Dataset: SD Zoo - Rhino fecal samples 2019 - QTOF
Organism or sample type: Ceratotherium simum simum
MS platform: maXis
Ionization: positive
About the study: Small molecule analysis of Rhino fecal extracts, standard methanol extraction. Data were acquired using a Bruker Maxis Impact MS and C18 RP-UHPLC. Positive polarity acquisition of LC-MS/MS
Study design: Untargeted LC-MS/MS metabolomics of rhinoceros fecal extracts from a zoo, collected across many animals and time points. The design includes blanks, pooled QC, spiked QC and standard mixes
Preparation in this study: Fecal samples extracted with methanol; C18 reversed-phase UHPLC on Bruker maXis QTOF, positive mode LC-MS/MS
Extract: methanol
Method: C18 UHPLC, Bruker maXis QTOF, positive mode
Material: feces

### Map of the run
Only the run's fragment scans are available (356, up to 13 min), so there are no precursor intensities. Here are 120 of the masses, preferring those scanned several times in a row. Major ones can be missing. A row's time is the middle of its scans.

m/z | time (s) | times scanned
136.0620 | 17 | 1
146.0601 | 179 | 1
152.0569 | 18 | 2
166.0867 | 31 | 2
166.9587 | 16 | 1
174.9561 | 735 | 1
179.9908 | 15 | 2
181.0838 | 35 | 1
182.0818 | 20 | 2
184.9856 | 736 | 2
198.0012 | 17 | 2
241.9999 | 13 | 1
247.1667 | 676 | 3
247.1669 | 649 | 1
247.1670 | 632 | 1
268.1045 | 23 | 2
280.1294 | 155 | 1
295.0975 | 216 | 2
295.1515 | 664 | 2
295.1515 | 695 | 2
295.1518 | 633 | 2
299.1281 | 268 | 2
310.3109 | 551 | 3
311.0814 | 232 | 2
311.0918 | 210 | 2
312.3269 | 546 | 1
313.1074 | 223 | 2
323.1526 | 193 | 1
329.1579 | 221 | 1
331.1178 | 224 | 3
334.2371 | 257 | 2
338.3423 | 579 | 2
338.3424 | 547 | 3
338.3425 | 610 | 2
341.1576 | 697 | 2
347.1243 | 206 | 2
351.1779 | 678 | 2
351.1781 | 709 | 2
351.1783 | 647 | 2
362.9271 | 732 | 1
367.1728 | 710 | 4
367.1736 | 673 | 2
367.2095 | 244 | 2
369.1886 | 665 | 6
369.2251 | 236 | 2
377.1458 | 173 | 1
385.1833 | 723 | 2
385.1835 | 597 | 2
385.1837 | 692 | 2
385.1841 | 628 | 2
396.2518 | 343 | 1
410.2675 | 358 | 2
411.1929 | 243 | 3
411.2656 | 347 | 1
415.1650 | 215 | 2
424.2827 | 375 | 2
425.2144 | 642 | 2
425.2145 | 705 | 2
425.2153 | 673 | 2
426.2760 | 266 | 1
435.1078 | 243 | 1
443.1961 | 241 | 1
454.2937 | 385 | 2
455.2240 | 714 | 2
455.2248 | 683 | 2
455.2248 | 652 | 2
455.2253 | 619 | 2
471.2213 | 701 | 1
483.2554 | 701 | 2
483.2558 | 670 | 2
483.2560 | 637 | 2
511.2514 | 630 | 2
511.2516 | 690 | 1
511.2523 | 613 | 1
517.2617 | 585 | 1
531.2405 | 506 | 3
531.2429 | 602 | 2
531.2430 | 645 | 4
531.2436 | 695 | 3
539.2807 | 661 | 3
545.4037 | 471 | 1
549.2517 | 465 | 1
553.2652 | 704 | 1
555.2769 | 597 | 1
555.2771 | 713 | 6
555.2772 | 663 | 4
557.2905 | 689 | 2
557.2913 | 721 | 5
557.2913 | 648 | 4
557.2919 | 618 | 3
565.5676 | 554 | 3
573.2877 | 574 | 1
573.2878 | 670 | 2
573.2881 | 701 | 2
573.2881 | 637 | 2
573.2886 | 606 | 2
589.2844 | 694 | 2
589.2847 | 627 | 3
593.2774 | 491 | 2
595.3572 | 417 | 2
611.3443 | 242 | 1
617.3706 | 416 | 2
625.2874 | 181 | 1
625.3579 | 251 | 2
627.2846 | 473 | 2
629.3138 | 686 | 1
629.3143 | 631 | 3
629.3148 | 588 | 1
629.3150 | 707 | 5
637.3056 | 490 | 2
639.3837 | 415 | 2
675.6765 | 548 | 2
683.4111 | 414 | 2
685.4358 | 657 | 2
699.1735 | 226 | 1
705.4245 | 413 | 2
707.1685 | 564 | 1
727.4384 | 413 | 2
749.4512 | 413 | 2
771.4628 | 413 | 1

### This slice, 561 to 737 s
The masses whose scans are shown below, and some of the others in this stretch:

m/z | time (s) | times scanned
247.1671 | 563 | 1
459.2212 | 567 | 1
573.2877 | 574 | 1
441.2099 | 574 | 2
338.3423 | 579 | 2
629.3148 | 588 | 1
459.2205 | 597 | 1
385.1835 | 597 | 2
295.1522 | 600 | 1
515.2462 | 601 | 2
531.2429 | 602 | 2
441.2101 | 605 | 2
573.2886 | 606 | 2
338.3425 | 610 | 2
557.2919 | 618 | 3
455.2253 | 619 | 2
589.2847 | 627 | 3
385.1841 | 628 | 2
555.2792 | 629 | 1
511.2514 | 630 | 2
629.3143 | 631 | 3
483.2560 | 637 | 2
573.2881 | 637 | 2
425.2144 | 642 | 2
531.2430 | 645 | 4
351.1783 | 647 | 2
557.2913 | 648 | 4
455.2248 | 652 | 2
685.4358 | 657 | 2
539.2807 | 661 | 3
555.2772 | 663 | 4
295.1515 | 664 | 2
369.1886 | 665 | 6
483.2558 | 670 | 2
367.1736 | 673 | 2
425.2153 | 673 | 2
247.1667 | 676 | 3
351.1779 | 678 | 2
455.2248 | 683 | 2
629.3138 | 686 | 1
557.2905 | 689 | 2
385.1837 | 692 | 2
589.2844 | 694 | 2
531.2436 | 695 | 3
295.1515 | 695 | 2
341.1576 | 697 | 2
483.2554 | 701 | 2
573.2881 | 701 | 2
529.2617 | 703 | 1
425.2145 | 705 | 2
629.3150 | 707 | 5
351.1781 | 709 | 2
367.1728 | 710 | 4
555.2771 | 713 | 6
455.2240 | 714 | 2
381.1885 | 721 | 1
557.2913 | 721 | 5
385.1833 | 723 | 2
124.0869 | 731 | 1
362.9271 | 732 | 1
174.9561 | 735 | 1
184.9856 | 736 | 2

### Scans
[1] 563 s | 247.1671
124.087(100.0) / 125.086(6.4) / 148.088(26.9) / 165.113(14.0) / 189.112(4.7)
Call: Tentative composition C12H19N6+.
Fragment ions: 124.087 C6H10N3+ | 148.088 C8H10N3+ loss of C4H9N3 | 165.113 C8H13N4+ loss of C4H6N2

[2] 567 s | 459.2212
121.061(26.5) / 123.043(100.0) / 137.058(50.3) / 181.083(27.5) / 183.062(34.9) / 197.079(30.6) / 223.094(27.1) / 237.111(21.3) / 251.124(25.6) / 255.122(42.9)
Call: No formula scored well. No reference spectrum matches.

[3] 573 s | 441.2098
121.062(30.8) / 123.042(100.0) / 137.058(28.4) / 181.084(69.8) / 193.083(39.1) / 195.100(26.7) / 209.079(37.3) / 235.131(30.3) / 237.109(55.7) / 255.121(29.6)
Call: Ion C20H34NaO9+, likely [M+Na]+ of C20H34O9; structure open. This scan alone may not settle the call.

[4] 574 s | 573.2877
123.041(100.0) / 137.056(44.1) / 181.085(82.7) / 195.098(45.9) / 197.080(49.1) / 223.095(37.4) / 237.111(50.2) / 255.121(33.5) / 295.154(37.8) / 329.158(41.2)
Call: Tentative formulas, best first: C26H46NaO12+, score 0.11. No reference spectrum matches.

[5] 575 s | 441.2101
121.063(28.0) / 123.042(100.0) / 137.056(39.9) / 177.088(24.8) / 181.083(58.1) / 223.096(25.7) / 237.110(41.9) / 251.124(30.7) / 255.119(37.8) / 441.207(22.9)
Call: Ion C20H34NaO9+, likely [M+Na]+ of C20H34O9; structure open. This scan alone may not settle the call.
Fragment ions: 177.088 C9H14NaO2+ | 251.124 C12H20NaO4+ | 441.207 precursor

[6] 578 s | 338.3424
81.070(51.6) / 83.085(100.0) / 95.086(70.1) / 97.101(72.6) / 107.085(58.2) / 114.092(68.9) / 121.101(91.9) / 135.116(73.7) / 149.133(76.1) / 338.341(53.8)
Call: A weak lead: FA 22:1 amide, C22H43NO, [M+H]+.
Fragment ions: 81.070 C6H9+ | 83.085 C6H11+ | 95.086 C7H11+ | 97.101 C7H13+ | 107.085 C8H11+ | 114.092 C6H12NO+ | 121.101 C9H13+ | 135.116 C10H15+ | 149.133 C11H17+ | 338.341 precursor

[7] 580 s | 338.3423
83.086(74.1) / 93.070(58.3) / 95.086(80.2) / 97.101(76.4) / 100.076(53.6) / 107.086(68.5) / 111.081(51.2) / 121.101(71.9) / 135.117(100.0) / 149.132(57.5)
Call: Ion C22H44NO+, likely [M+H]+ of C22H43NO; structure open. Class: Fatty Acyls.
Fragment ions: 83.086 C6H11+ | 93.070 C7H9+ | 95.086 C7H11+ | 97.101 C7H13+ | 100.076 C5H10NO+ | 107.086 C8H11+ | 111.081 C7H11O+ | 121.101 C9H13+ | 135.117 C10H15+ | 149.132 C11H17+

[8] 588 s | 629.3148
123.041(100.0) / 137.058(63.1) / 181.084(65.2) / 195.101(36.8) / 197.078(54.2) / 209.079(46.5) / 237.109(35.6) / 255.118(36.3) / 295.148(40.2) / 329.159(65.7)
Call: Tentative formulas, best first: C29H50NaO13+, score 0.12. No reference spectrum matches.

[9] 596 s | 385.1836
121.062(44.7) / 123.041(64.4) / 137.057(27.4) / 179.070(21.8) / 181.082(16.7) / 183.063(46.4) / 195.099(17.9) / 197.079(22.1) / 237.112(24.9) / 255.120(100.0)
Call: Tentative composition C17H30NaO8+.
Fragment ions: 183.063 C7H12NaO4+

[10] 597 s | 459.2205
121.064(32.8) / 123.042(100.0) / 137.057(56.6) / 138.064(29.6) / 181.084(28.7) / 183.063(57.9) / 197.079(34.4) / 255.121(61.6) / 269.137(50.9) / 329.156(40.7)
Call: Tentative composition C20H36NaO10+. Another ion of the same compound would help confirm this.
Fragment ions: 183.063 C7H12NaO4+ | 329.156 C14H26NaO7+

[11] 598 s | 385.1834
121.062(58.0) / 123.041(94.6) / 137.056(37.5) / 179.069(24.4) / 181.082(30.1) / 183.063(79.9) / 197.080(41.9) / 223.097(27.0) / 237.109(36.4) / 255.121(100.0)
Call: Tentative composition C17H30NaO8+.
Fragment ions: 183.063 C7H12NaO4+

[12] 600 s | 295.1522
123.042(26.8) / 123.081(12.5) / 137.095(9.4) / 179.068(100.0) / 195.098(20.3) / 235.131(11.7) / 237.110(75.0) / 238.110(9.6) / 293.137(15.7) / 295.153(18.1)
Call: Tentative composition C14H24NaO5+.
Fragment ions: 123.081 C8H11O+ | 137.095 C9H13O+
Candidates for C14H24O5 [M+Na]+, with the chance of each: 1,2-bis[(4S)-2,2-dimethyl-1,3-dioxolan-4-yl]but-3-en-2-ol, C=CC(O)(CC1COC(C)(C)O1)C1COC(C)(C)O1: 16% | other: 84%

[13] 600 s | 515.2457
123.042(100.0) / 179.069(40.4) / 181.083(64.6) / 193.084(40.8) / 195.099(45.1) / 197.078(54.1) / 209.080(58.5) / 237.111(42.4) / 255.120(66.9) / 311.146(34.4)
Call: Tentative composition C23H40NaO11+. This scan alone may not settle the call.

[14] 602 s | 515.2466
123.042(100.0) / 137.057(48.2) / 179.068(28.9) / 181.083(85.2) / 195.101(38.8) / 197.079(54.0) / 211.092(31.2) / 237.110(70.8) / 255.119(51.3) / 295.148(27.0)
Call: Tentative composition C21H35N6O9+. This spectrum alone may not be enough to confirm it.

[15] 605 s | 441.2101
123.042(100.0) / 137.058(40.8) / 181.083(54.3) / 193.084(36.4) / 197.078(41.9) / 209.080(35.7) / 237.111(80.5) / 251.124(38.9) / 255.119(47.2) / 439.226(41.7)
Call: Ion C20H34NaO9+, likely [M+Na]+ of C20H34O9; structure open. This scan alone may not settle the call.
Fragment ions: 251.124 C12H20NaO4+

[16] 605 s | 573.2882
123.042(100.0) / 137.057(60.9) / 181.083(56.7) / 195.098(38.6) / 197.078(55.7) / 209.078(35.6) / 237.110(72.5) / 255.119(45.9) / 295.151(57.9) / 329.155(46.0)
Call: Tentative formulas, best first: C26H46NaO12+, score 0.12. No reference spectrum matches.

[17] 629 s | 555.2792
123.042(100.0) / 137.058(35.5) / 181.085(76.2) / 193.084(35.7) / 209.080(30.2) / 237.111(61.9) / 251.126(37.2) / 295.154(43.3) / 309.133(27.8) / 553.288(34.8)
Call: Tentative formulas, best first: C26H44NaO11+, score 0.09. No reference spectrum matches.

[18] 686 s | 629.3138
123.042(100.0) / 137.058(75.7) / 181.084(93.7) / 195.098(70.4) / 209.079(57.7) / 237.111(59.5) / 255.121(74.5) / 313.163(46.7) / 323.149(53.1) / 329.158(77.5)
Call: Tentative formulas, best first: C29H50NaO13+, score 0.12. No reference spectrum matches.

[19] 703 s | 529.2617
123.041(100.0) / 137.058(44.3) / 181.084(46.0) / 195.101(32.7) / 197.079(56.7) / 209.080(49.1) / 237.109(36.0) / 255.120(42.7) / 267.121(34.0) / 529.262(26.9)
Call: Tentative formulas, best first: C24H42NaO11+, score 0.14. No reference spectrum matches.

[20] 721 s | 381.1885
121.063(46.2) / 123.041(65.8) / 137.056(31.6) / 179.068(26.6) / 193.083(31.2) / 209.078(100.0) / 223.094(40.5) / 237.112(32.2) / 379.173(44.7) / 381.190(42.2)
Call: Ion C18H30NaO7+, likely [M+Na]+ of C18H30O7; structure open. This scan alone may not settle the call.
Fragment ions: 223.094 C10H16NaO4+ | 381.190 precursor

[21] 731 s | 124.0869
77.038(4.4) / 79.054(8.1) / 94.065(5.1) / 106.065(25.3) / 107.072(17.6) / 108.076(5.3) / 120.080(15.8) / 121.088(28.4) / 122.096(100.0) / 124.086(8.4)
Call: Tentative composition C6H10N3+. This scan alone may not settle the call. Much of the strong signal is not assigned to this ion.

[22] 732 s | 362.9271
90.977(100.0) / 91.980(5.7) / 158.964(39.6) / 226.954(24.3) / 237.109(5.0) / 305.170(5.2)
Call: Reads as salt cluster ion.

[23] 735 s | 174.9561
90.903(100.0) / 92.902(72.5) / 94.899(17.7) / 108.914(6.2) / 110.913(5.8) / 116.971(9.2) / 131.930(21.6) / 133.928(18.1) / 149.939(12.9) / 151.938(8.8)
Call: Reads as inorganic or metal-containing ion.

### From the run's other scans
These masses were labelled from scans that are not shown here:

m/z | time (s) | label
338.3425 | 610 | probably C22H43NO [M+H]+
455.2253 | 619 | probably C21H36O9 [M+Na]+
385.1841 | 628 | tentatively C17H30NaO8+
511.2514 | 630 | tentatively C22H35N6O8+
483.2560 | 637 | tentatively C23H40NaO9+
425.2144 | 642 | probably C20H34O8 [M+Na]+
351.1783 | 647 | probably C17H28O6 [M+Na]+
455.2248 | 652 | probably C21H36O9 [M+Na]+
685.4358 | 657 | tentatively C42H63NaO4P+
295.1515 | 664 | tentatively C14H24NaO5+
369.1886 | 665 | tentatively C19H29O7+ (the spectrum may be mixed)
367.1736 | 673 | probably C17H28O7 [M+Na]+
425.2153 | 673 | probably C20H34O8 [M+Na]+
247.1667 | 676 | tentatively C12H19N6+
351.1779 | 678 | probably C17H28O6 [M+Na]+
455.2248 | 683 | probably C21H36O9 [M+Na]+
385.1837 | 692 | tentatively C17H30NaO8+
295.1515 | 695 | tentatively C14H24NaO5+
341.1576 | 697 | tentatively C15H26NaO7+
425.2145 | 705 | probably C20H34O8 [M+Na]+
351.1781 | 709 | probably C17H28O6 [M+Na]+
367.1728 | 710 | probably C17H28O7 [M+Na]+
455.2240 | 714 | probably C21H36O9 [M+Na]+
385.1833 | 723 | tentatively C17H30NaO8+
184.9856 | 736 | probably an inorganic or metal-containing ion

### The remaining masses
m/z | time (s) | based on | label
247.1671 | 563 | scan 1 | tentatively C12H19N6+
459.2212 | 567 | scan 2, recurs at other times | not assigned (perhaps background, or a peak's tail)
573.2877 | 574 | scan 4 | not assigned
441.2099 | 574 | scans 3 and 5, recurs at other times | probably C20H34O9 [M+Na]+ (perhaps background, or a peak's tail)
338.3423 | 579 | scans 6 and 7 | tentatively FA 22:1 amide, C22H43NO [M+H]+, usually a lab contaminant
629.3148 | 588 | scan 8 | not assigned
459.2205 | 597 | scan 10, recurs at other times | tentatively C20H36NaO10+ (perhaps background, or a peak's tail)
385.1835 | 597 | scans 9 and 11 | tentatively C17H30NaO8+
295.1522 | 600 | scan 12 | tentatively C14H24NaO5+
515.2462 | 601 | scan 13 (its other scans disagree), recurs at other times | tentatively C23H40NaO11+ (perhaps background, or a peak's tail)
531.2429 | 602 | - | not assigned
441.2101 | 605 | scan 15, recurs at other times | probably C20H34O9 [M+Na]+ (perhaps background, or a peak's tail)
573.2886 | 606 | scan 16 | not assigned
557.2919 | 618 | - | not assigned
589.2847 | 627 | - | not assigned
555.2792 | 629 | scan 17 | not assigned
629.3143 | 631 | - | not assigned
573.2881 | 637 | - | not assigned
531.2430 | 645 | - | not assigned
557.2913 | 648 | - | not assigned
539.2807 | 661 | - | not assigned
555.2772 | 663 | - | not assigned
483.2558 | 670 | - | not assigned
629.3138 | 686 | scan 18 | not assigned
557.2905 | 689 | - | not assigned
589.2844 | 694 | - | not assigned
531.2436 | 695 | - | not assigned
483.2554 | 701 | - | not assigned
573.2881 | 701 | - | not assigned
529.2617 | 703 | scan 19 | not assigned
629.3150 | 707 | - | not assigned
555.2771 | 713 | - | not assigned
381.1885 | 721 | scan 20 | probably C18H30O7 [M+Na]+
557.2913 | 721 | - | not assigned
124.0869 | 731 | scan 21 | tentatively C6H10N3+ (the spectrum may be mixed)
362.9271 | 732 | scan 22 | probably a salt cluster ion
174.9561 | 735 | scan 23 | probably an inorganic or metal-containing ion